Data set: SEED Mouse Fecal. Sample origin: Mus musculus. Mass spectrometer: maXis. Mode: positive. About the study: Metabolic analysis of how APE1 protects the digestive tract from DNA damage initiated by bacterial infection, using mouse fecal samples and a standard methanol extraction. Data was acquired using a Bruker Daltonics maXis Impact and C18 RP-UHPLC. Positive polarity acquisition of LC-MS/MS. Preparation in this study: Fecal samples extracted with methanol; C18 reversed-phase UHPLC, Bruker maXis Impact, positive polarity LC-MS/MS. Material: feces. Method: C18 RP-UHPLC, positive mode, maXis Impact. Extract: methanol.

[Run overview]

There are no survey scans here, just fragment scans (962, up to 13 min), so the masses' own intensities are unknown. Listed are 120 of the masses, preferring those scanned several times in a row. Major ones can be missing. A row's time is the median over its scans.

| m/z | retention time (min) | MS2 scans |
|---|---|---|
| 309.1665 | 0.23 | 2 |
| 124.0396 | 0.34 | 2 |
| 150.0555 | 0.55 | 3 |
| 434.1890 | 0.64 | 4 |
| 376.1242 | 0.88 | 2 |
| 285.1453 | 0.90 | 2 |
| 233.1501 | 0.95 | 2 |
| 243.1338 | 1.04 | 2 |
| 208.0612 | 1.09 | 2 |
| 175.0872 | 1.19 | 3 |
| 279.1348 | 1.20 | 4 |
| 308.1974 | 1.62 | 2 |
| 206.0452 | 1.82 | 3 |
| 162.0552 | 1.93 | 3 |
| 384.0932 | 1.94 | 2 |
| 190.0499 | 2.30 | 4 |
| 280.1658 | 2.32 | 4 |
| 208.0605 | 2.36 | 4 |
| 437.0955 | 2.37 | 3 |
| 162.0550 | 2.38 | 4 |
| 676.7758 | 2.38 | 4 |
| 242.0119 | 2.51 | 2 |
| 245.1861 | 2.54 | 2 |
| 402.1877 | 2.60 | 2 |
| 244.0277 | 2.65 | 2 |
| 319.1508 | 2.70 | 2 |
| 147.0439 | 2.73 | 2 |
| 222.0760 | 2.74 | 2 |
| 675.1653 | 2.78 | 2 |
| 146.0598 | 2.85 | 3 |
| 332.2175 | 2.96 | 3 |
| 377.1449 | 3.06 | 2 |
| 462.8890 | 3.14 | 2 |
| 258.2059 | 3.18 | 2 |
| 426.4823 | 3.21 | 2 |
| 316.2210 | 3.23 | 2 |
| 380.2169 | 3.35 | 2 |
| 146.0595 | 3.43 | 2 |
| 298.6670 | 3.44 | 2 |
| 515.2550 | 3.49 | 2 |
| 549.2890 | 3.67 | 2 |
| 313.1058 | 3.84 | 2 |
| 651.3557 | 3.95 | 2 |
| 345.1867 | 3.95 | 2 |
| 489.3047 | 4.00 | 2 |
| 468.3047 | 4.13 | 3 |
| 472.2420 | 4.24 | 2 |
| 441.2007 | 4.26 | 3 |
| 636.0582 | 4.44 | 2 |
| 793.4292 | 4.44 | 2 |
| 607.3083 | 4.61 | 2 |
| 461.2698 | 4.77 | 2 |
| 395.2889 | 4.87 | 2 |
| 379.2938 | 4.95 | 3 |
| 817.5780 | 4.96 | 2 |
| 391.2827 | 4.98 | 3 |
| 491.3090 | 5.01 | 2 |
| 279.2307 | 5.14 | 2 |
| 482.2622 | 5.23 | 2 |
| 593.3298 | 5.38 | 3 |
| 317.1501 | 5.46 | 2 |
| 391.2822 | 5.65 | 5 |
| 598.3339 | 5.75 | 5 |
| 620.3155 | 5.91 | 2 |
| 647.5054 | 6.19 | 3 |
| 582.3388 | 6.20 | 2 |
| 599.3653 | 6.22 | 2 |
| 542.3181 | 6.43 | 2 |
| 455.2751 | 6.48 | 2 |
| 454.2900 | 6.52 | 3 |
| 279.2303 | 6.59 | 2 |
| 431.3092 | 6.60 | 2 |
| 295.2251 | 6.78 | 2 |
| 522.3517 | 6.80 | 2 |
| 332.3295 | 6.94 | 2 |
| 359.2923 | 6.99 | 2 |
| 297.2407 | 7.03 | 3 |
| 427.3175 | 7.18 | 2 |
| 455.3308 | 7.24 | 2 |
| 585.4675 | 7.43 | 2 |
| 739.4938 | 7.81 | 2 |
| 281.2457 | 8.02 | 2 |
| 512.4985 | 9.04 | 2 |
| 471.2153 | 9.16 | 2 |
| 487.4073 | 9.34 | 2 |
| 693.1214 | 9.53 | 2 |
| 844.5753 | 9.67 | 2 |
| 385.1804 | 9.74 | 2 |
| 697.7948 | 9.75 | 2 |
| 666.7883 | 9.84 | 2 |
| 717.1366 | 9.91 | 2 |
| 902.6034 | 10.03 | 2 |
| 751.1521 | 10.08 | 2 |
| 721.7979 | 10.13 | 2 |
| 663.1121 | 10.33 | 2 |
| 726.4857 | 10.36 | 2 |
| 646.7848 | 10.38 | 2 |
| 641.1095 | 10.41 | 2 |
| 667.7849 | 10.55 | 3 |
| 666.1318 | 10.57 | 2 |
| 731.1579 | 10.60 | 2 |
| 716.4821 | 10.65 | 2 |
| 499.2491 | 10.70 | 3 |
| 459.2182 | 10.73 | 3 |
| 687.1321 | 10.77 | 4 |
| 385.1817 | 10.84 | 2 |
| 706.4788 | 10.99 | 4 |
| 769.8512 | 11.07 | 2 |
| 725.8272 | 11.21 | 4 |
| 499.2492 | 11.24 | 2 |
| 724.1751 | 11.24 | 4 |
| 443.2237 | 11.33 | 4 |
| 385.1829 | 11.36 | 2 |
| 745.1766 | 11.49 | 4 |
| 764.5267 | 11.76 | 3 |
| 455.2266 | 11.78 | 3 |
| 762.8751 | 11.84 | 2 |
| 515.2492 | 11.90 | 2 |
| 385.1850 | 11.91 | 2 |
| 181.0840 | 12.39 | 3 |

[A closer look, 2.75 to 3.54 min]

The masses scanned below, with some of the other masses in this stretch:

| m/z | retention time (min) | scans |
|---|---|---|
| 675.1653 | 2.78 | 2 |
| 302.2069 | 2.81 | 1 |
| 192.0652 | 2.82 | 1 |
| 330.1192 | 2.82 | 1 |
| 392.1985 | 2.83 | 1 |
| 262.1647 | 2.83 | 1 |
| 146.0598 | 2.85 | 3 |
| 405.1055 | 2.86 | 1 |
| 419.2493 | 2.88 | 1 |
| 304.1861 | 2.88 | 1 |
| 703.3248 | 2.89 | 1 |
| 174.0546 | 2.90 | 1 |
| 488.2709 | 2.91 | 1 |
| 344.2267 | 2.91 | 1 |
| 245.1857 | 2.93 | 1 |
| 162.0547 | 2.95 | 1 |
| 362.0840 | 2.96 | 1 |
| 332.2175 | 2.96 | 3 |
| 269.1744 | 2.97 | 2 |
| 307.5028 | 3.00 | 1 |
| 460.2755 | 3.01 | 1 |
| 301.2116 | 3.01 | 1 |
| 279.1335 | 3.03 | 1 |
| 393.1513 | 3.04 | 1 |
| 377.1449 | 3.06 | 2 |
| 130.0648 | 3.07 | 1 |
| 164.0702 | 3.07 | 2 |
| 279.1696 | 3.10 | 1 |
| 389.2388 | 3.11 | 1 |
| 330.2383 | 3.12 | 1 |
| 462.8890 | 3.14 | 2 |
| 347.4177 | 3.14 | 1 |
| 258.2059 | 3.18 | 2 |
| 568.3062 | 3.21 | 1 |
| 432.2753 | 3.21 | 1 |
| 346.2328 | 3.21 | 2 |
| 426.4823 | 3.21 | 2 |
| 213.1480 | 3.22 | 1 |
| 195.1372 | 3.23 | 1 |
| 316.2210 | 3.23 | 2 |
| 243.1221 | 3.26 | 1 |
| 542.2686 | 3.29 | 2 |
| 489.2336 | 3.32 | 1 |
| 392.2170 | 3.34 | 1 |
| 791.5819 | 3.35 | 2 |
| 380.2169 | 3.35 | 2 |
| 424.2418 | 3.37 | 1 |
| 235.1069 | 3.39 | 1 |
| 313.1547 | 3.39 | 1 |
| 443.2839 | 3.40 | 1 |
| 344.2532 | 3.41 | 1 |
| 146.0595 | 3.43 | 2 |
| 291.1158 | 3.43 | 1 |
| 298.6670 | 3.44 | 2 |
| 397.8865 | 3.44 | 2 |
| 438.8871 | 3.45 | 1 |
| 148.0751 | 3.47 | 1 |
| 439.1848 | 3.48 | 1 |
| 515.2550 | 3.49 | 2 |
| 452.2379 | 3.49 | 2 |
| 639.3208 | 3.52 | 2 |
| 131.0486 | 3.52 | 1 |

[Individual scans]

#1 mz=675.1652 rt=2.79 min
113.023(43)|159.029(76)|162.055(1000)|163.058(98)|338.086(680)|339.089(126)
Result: Ion formula probably C30H31N2O16+. (p = 0.67).
Peak formulas, by exact mass:
- 113.023: C5H5O3+
- 159.029: C6H7O5+
- 162.055: C9H8NO2+
- 338.086: C15H16NO8+

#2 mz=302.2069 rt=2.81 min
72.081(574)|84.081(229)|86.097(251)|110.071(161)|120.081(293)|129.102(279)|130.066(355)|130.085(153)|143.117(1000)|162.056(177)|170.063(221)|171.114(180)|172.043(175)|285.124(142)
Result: Likely formula C14H27N3O4 ([M+H]+, ion C14H28N3O4+). A better scan would help confirm this. (p = 0.92).
Candidates for C14H27N3O4 [M+H]+, with the chance of each:
- Ala-Leu-Val, CC(C)CC(NC(=O)C(C)N)C(=O)NC(C(=O)O)C(C)C, p=11%
- Ala-Ile-Val, CCC(C)C(NC(=O)C(C)N)C(=O)NC(C(=O)O)C(C)C, p=10%
- Leu-Ala-Val, CC(C)CC(N)C(=O)NC(C)C(=O)NC(C(=O)O)C(C)C, p=3%
- not listed, p=76%
Peak formulas, by exact mass:
- 72.081: C4H10N+
- 84.081: C5H10N+
- 86.097: C5H12N+
- 110.071: C5H8N3+ (loss of C9H20O4)
- 120.081: C8H10N+
- 129.102: C6H13N2O+ (loss of C8H15NO3)
- 130.066: C9H8N+
- 130.085: C6H12NO2+ (loss of C8H16N2O2)
- 143.117: C7H15N2O+ (loss of C7H13NO3)

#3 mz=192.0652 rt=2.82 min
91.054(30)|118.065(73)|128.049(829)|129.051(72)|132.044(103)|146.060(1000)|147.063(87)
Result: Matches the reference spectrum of (2-oxo-2,3-dihydro-1H-indol-3-yl)acetic acid. Formula C10H9NO3, ion [M+H]+, structure O=C(O)CC1C(=O)Nc2ccccc21. Alternative with the same formula: 2-oxo-1,2,3,4-tetrahydroquinoline-4-carboxylic acid (O=C1CC(C(=O)O)c2ccccc2N1). Class: Organoheterocyclic compounds / Indoles and derivatives.
Peak formulas, by exact mass:
- 91.054: C7H7+ (loss of C3H3NO3)
- 118.065: C8H8N+ (loss of C2H2O3)
- 128.049: C9H6N+ (loss of CH2O2 + H2O)
- 132.044: C8H6NO+ (loss of C2H4O2)
- 146.060: C9H8NO+ (loss of CH2O2)

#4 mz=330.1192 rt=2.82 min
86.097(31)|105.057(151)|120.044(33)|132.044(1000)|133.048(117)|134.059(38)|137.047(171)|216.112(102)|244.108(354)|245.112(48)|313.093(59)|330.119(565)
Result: Likely formula C15H15N5O4 ([M+H]+, ion C15H16N5O4+). A better scan would help confirm this. (p = 0.71).
Peak formulas, by exact mass:
- 132.044: C8H6NO+ (loss of C7H10N4O3)
- 216.112: C12H14N3O+ (loss of C3H2N2O3)
- 244.108: C13H14N3O2+ (loss of C2H2N2O2)
- 313.093: C15H13N4O4+ (loss of NH3)
- 330.119: C15H16N5O4+ precursor

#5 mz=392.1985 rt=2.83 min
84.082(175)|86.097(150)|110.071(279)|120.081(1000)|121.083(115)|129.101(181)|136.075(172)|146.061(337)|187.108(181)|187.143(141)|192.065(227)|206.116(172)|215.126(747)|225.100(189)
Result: By mass alone: 120.081 C8H10N+, 86.097 C5H12N+, 84.082 C5H10N+. Possible markers: 120.081 (phenylalanine immonium), 86.097 (leucine or isoleucine immonium), 84.082 (lysine or pipecolate immonium). Tentative formulas, best first: C20H30N3O3S+ 0.17. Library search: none.

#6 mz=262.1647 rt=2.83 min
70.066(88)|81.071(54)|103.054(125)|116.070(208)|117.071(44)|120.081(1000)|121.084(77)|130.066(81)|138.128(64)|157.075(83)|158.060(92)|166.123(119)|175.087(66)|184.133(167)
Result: Likely formula C12H23NO5 ([M+H]+, ion C12H24NO5+). (p = 0.89).
Peak formulas, by exact mass:
- 70.066: C4H8N+ (loss of C8H16O5)
- 81.071: C6H9+ (loss of C6H15NO5)
- 103.054: C8H7+
- 116.070: C5H10NO2+ (loss of C7H14O3)
- 120.081: C8H10N+
- 138.128: C9H16N+ (loss of C3H8O5)
- 166.123: C10H16NO+
- 184.133: C10H18NO2+ (loss of C2H6O3)

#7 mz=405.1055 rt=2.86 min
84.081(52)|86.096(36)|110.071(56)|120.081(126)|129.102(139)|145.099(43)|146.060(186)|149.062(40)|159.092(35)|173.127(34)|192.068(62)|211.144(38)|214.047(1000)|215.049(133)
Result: Elutes with scan 3, and together they fit one molecule, C10H9NO3, as [M+H]+ there and [2M+Na]+ here. Tentatively (2-oxo-2,3-dihydro-1H-indol-3-yl)acetic acid, O=C(O)CC1C(O)=Nc2ccccc21 (C10H9NO3, [2M+Na]+). Another ion of the same compound would help confirm this. (p = 0.65).
Peak formulas, by exact mass:
- 84.081: C5H10N+
- 120.081: C8H10N+
- 146.060: C9H8NO+

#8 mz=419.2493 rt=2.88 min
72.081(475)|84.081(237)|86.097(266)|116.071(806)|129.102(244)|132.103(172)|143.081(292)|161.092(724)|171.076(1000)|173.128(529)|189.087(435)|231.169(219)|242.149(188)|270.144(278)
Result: [M+H]+ of C18H34N4O7; a weak lead is CC(C)CC(NC(=O)C(NC(=O)C(NC(=O)C(N)CO)C(C)O)C(C)C)C(=O)O or something close to it. (p = 0.51).
Candidates for C18H34N4O7 [M+H]+, with the chance of each:
- CC(C)CC(NC(=O)C(NC(=O)C(NC(=O)C(N)CO)C(C)O)C(C)C)C(=O)O, p=22%
- CCC(C)C(NC(=O)C(NC(=O)C(NC(=O)C(N)CO)C(C)O)C(C)C)C(=O)O (in silico), p=4%
- not listed, p=74%
Peak formulas, by exact mass:
- 72.081: C4H10N+
- 84.081: C5H10N+
- 86.097: C5H12N+
- 116.071: C5H10NO2+
- 129.102: C6H13N2O+
- 132.103: C6H14NO2+
- 143.081: C6H11N2O2+
- 161.092: C6H13N2O3+
- 171.076: C7H11N2O3+
- 173.128: C8H17N2O2+
- 189.087: C7H13N2O4+
- 231.169: C11H23N2O3+ (loss of C7H12N2O4)
- 242.149: C11H20N3O3+ (loss of C7H15NO4)
- 270.144: C12H20N3O4+ (loss of C6H15NO3)

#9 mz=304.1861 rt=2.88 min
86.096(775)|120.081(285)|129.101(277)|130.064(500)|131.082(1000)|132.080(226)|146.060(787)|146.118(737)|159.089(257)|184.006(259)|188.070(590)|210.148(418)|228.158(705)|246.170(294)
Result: By mass alone: 132.080 C9H10N+, 120.081 C8H10N+, 86.096 C5H12N+. Possible markers: 120.081 (phenylalanine immonium), 86.096 (leucine or isoleucine immonium). Tentative formulas, best first: C13H26N3O5+ 0.13. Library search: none.

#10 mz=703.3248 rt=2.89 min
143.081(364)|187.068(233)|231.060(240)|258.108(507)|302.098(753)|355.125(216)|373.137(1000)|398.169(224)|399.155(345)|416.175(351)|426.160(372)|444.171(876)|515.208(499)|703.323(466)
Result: Likely formula C28H46N8O13 ([M+H]+, ion C28H47N8O13+). (p = 0.85). Likely class: Polypeptides.
Peak formulas, by exact mass:
- 143.081: C6H11N2O2+
- 399.155: C10H23N8O9+
- 703.323: C28H47N8O13+ precursor

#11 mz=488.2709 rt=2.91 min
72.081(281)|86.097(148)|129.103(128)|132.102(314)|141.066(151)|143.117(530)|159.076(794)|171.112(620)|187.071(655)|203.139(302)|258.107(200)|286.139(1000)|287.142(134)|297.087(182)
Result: Likely formula C21H37N5O8 ([M+H]+, ion C21H38N5O8+). (p = 0.93). Likely class: Carboxylic acids and derivatives.
Candidates for C21H37N5O8 [M+H]+, with the chance of each:
- CC(C)CC(NC(=O)C(C)NC(=O)C(CC(=O)O)NC(=O)C(C)NC(=O)C(N)C(C)C)C(=O)O (in silico), p=10%
- not listed, p=90%
Peak formulas, by exact mass:
- 72.081: C4H10N+
- 86.097: C5H12N+
- 129.103: C6H13N2O+
- 132.102: C6H14NO2+
- 141.066: C6H9N2O2+
- 143.117: C7H15N2O+
- 159.076: C6H11N2O3+
- 171.112: C8H15N2O2+
- 187.071: C7H11N2O4+
- 203.139: C9H19N2O3+
- 258.107: C10H16N3O5+
- 286.139: C12H20N3O5+

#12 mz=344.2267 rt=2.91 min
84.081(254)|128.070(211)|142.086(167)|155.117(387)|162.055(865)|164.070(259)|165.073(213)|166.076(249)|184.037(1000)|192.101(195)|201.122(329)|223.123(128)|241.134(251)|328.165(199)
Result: By mass alone: 84.081 C5H10N+. Possible markers: 84.081 (lysine or pipecolate immonium). No formula scored well. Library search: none.

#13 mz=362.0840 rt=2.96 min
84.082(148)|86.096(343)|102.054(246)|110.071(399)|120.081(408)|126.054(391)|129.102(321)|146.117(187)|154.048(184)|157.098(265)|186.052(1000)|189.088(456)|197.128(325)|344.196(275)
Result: Likely formula C15H17NO8 ([M+Na]+, ion C15H17NNaO8+). Another ion of the same compound would help confirm this. (p = 0.81).
Peak formulas, by exact mass:
- 84.082: C5H10N+
- 86.096: C5H12N+
- 102.054: C4H8NO2+
- 120.081: C8H10N+
- 154.048: C7H8NO3+
- 186.052: C9H9NNaO2+ (loss of C6H8O6)
- 189.088: C10H14NaO2+ (loss of C5H3NO6)

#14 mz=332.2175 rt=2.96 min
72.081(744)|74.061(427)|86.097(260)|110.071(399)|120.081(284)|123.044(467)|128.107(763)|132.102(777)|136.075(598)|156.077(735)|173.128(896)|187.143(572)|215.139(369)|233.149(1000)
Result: Likely formula C15H29N3O5 ([M+H]+, ion C15H30N3O5+). (p = 0.99). Likely class: Polypeptides.
Candidates for C15H29N3O5 [M+H]+, with the chance of each:
- Val-Thr-Ile, CCC(C)C(NC(=O)C(NC(=O)C(N)C(C)C)C(C)O)C(=O)O, p=9%
- Val-Thr-Leu, CC(C)CC(NC(=O)C(NC(=O)C(N)C(C)C)C(C)O)C(=O)O, p=4%
- not listed, p=87%
Peak formulas, by exact mass:
- 72.081: C4H10N+
- 74.061: C3H8NO+
- 86.097: C5H12N+
- 110.071: C5H8N3+
- 120.081: C8H10N+
- 128.107: C7H14NO+
- 132.102: C6H14NO2+
- 136.075: C8H10NO+
- 156.077: C6H10N3O2+ (loss of C9H20O3)
- 173.128: C8H17N2O2+ (loss of C7H13NO3)
- 187.143: C9H19N2O2+ (loss of C6H11NO3)
- 215.139: C10H19N2O3+ (loss of C5H11NO2)
- 233.149: C10H21N2O4+ (loss of C5H9NO)

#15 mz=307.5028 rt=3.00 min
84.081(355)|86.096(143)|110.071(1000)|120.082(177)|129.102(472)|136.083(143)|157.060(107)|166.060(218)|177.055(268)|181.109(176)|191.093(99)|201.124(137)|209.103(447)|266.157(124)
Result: By mass alone: 86.096 C5H12N+, 84.081 C5H10N+. Possible markers: 84.081 (lysine or pipecolate immonium). No formula scored well. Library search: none.

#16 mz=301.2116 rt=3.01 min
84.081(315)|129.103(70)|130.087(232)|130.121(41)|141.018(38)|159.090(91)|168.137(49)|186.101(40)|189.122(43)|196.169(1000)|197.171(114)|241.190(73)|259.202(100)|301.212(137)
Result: Likely formula C15H28N2O4 ([M+H]+, ion C15H29N2O4+). (p = 0.96). Likely class: Carboxylic acids and derivatives.
Candidates for C15H28N2O4 [M+H]+, with the chance of each:
- CCCCCCC(=O)NCCCCC(NC(C)=O)C(=O)O (in silico), p=16%
- not listed, p=84%
Peak formulas, by exact mass:
- 84.081: C5H10N+
- 129.103: C6H13N2O+ (loss of C9H16O3)
- 130.087: C6H12NO2+ (loss of C9H17NO2)
- 130.121: C7H16NO+ (loss of C8H13NO3)
- 159.090: C10H11N2+
- 168.137: C10H18NO+ (loss of C5H11NO3)
- 189.122: C8H17N2O3+ (loss of C7H12O)
- 196.169: C12H22NO+ (loss of C3H7NO3)
- 241.190: C13H25N2O2+ (loss of C2H4O2)
- 259.202: C13H27N2O3+ (loss of C2H2O)
- 301.212: C15H29N2O4+ precursor

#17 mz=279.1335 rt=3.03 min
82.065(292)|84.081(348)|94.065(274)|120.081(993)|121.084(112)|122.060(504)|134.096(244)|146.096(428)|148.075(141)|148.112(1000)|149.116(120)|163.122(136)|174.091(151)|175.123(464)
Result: By mass alone: 148.112 C10H14N+, 146.096 C10H12N+, 134.096 C9H12N+, 120.081 C8H10N+, 94.065 C6H8N+, 84.081 C5H10N+, 82.065 C5H8N+. Possible markers: 120.081 (phenylalanine immonium), 84.081 (lysine or pipecolate immonium). Tentative formulas, best first: C14H19N2O4+ 0.24. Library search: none.

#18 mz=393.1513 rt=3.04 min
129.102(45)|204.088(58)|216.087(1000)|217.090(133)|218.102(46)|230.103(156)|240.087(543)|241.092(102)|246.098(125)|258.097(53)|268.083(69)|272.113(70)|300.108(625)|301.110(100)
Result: Tentatively COC(=O)NC(C(=O)OC)C(O)Cc1c(C)nc2n(C)c3nc[nH]c3c(=O)n12 (C16H20N6O6, [M+H]+). (p = 0.65). Likely class: Carboxylic acids and derivatives.
Candidates for C16H20N6O6 [M+H]+, with the chance of each:
- COC(=O)NC(C(=O)OC)C(O)Cc1c(C)nc2n(C)c3nc[nH]c3c(=O)n12, p=65%
- COC(=O)NC(CC(O)c1c(C)nc2n(C)c3nc[nH]c3c(=O)n12)C(=O)OC (in silico), p=3%
- not listed, p=32%
Peak formulas, by exact mass:
- 129.102: C6H13N2O+
- 204.088: C9H10N5O+ (loss of C7H11NO5)
- 268.083: C13H10N5O2+
- 300.108: C14H14N5O3+ (loss of C2H7NO3)

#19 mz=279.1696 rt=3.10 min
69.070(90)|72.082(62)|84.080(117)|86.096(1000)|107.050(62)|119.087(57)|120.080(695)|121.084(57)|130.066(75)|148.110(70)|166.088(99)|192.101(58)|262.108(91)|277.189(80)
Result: Likely formula C15H22N2O3 ([M+H]+, ion C15H23N2O3+). (p = 0.96). Likely class: Carboxylic acids and derivatives.
Candidates for C15H22N2O3 [M+H]+, with the chance of each:
- H-Leu-Phe-OH, CC(C)CC(N)C(=O)NC(Cc1ccccc1)C(=O)O, p=15%
- H-Ile-Phe, CCC(C)C(N)C(=O)NC(Cc1ccccc1)C(=O)O, p=4%
- not listed, p=81%
Peak formulas, by exact mass:
- 69.070: C5H9+
- 72.082: C4H10N+
- 84.080: C5H10N+ (loss of C10H13NO3)
- 86.096: C5H12N+ (loss of C10H11NO3)
- 107.050: C7H7O+ (loss of C8H16N2O2)
- 119.087: C9H11+ (loss of C6H12N2O3)
- 120.080: C8H10N+ (loss of C7H13NO3)
- 148.110: C10H14N+ (loss of C5H9NO3)
- 192.101: C11H14NO2+ (loss of C4H9NO)

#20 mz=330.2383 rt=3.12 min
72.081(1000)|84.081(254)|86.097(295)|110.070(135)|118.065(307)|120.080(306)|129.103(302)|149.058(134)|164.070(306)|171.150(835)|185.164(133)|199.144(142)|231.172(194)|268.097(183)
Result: Likely formula C16H31N3O4 ([M+H]+, ion C16H32N3O4+). A better scan would help confirm this. (p = 0.84).
Peak formulas, by exact mass:
- 72.081: C4H10N+
- 84.081: C5H10N+
- 86.097: C5H12N+
- 110.070: C5H8N3+
- 118.065: C8H8N+
- 120.080: C8H10N+
- 129.103: C6H13N2O+
- 149.058: C9H9O2+
- 164.070: C9H10NO2+
- 171.150: C9H19N2O+ (loss of C7H13NO3)
- 185.164: C10H21N2O+ (loss of C6H11NO3)
- 199.144: C10H19N2O2+ (loss of C6H13NO2)

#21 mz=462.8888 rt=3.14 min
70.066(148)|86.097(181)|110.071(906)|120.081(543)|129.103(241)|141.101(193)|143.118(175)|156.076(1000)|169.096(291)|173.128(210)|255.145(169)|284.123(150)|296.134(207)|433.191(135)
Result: By mass alone: 120.081 C8H10N+, 86.097 C5H12N+, 70.066 C4H8N+. Possible markers: 120.081 (phenylalanine immonium), 86.097 (leucine or isoleucine immonium). No formula scored well. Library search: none.

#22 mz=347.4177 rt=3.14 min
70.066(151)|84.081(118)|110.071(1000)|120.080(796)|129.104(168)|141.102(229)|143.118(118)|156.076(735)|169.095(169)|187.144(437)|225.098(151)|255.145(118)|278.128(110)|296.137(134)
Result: By mass alone: 143.118 C7H15N2O+, 120.080 C8H10N+, 84.081 C5H10N+, 70.066 C4H8N+. Possible markers: 120.080 (phenylalanine immonium), 70.066 (proline immonium). No formula scored well. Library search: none.

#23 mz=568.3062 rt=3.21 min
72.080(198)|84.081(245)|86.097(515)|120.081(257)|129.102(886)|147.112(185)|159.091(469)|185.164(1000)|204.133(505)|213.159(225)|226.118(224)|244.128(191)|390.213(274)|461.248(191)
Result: By mass alone: 120.081 C8H10N+, 86.097 C5H12N+, 84.081 C5H10N+, 72.080 C4H10N+. Possible markers: 120.081 (phenylalanine immonium), 86.097 (leucine or isoleucine immonium), 84.081 (lysine or pipecolate immonium). No formula scored well. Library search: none.

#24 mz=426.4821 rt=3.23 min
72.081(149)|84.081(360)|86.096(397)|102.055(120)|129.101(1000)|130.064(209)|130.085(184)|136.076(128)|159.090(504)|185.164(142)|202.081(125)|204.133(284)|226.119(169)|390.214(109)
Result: By mass alone: 102.055 C4H8NO2+, 86.096 C5H12N+, 84.081 C5H10N+, 72.081 C4H10N+. Possible markers: 86.096 (leucine or isoleucine immonium), 84.081 (lysine or pipecolate immonium). No formula scored well. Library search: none.

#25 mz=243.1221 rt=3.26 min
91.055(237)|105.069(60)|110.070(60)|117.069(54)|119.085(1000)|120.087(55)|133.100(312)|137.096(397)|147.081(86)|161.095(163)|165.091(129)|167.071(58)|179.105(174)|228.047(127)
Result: Likely formula C12H18O5 ([M+H]+, ion C12H19O5+). (p = 0.94).
Peak formulas, by exact mass:
- 91.055: C7H7+ (loss of C5H12O5)
- 105.069: C8H9+ (loss of C4H10O5)
- 117.069: C9H9+
- 119.085: C9H11+ (loss of C3H8O5)
- 133.100: C10H13+ (loss of C2H6O5)
- 137.096: C9H13O+ (loss of C3H6O4)
- 147.081: C10H11O+
- 161.095: C11H13O+
- 165.091: C10H13O2+ (loss of C2H6O3)
- 167.071: C9H11O3+ (loss of C3H8O2)
- 179.105: C11H15O2+ (loss of CH2O2 + H2O)

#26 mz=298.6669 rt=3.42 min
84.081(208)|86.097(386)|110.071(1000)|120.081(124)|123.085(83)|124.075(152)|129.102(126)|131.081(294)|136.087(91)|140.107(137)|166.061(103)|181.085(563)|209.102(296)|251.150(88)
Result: By mass alone: 86.097 C5H12N+, 84.081 C5H10N+. Possible markers: 86.097 (leucine or isoleucine immonium), 84.081 (lysine or pipecolate immonium). No formula scored well. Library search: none.

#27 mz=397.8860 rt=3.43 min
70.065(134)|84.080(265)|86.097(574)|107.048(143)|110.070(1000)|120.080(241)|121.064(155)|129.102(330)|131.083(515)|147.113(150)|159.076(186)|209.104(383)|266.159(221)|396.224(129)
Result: By mass alone: 120.080 C8H10N+, 86.097 C5H12N+, 84.080 C5H10N+, 70.065 C4H8N+. Possible markers: 120.080 (phenylalanine immonium), 86.097 (leucine or isoleucine immonium), 84.080 (lysine or pipecolate immonium). No formula scored well. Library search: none.

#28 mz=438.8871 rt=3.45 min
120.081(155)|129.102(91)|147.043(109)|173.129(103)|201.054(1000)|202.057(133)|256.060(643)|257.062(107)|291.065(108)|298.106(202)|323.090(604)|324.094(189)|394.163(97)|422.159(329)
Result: By mass alone: 120.081 C8H10N+. Possible markers: 120.081 (phenylalanine immonium). No formula scored well. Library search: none.

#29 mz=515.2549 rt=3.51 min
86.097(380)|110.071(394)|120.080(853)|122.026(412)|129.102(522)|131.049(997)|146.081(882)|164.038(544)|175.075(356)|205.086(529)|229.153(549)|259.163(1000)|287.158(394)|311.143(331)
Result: By mass alone: 146.081 C6H12NO3+, 120.080 C8H10N+, 86.097 C5H12N+. Possible markers: 120.080 (phenylalanine immonium), 86.097 (leucine or isoleucine immonium). Tentative formulas, best first: C28H39N2O5S+ 0.10. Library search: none.

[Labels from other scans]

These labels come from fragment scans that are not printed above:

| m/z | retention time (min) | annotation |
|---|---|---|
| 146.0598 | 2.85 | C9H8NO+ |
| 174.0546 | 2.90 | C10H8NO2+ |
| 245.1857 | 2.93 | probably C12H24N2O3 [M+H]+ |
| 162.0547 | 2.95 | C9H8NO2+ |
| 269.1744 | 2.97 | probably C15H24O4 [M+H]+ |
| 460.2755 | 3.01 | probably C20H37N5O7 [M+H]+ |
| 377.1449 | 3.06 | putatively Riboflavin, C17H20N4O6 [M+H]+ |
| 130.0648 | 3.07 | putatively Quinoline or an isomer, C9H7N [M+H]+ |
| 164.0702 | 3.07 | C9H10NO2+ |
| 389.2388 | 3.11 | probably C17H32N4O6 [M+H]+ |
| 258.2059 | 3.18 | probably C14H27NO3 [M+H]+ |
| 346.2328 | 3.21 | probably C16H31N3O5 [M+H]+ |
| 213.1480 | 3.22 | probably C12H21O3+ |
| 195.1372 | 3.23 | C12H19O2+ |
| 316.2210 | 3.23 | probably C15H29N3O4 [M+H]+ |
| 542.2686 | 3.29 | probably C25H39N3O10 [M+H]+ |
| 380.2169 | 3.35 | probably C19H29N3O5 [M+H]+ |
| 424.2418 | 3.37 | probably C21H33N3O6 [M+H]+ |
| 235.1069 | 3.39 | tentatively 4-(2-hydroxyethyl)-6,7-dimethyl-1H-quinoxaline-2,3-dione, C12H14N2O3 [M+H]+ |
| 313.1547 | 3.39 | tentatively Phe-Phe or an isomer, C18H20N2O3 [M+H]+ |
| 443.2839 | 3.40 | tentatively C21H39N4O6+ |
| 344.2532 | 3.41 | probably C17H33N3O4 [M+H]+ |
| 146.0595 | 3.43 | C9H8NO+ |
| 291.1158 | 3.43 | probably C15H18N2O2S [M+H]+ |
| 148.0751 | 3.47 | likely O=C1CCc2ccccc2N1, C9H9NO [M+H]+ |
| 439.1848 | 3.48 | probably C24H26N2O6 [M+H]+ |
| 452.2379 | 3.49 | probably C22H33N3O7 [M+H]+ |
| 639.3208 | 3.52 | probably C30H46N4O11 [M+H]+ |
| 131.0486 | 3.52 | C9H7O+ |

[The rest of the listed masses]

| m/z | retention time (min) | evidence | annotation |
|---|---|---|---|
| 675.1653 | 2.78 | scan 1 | tentatively C30H31N2O16+ |
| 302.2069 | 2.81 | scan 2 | probably C14H27N3O4 [M+H]+ |
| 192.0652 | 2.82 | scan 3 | putatively (2-oxo-2,3-dihydro-1H-indol-3-yl)acetic acid or an isomer, C10H9NO3 [M+H]+ |
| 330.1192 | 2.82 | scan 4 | probably C15H15N5O4 [M+H]+ |
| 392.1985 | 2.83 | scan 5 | unlabelled |
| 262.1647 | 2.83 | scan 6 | probably C12H23NO5 [M+H]+ |
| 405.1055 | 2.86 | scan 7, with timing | probably [2M+Na]+ of the molecule that gives 192.0652 (putatively (2-oxo-2,3-dihydro-1H-indol-3-yl)acetic acid or an isomer) |
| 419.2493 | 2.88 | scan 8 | tentatively CC(C)CC(NC(=O)C(NC(=O)C(NC(=O)C(N)CO)C(C)O)C(C)C)C(=O)O or an isomer, C18H34N4O7 [M+H]+ |
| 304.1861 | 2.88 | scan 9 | unlabelled |
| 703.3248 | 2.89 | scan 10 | probably C28H46N8O13 [M+H]+ |
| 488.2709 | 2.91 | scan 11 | probably C21H37N5O8 [M+H]+ |
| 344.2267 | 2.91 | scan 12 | unlabelled |
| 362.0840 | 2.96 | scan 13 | probably C15H17NO8 [M+Na]+ |
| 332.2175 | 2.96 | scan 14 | probably C15H29N3O5 [M+H]+ |
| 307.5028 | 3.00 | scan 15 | unlabelled |
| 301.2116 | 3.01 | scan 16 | probably C15H28N2O4 [M+H]+ |
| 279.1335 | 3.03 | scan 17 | unlabelled |
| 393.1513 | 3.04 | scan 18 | tentatively COC(=O)NC(C(=O)OC)C(O)Cc1c(C)nc2n(C)c3nc[nH]c3c(=O)n12, C16H20N6O6 [M+H]+ |
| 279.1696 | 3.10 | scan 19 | probably C15H22N2O3 [M+H]+ |
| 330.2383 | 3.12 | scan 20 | probably C16H31N3O4 [M+H]+ |
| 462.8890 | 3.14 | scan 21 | unlabelled |
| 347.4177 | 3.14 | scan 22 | unlabelled |
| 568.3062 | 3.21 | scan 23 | unlabelled |
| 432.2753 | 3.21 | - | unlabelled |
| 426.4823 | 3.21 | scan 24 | unlabelled |
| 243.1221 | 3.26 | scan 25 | probably C12H18O5 [M+H]+ |
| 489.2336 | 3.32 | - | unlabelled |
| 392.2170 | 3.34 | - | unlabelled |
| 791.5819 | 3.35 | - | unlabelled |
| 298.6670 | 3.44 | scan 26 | unlabelled |
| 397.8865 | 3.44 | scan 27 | unlabelled |
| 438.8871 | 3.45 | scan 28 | unlabelled |
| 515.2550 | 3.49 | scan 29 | unlabelled |

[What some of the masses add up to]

- At 2.82 min, 2 masses probably come from one molecule, putatively (2-oxo-2,3-dihydro-1H-indol-3-yl)acetic acid or an isomer (C10H9NO3): 192.0652 [M+H]+ and 405.1055 [2M+Na]+.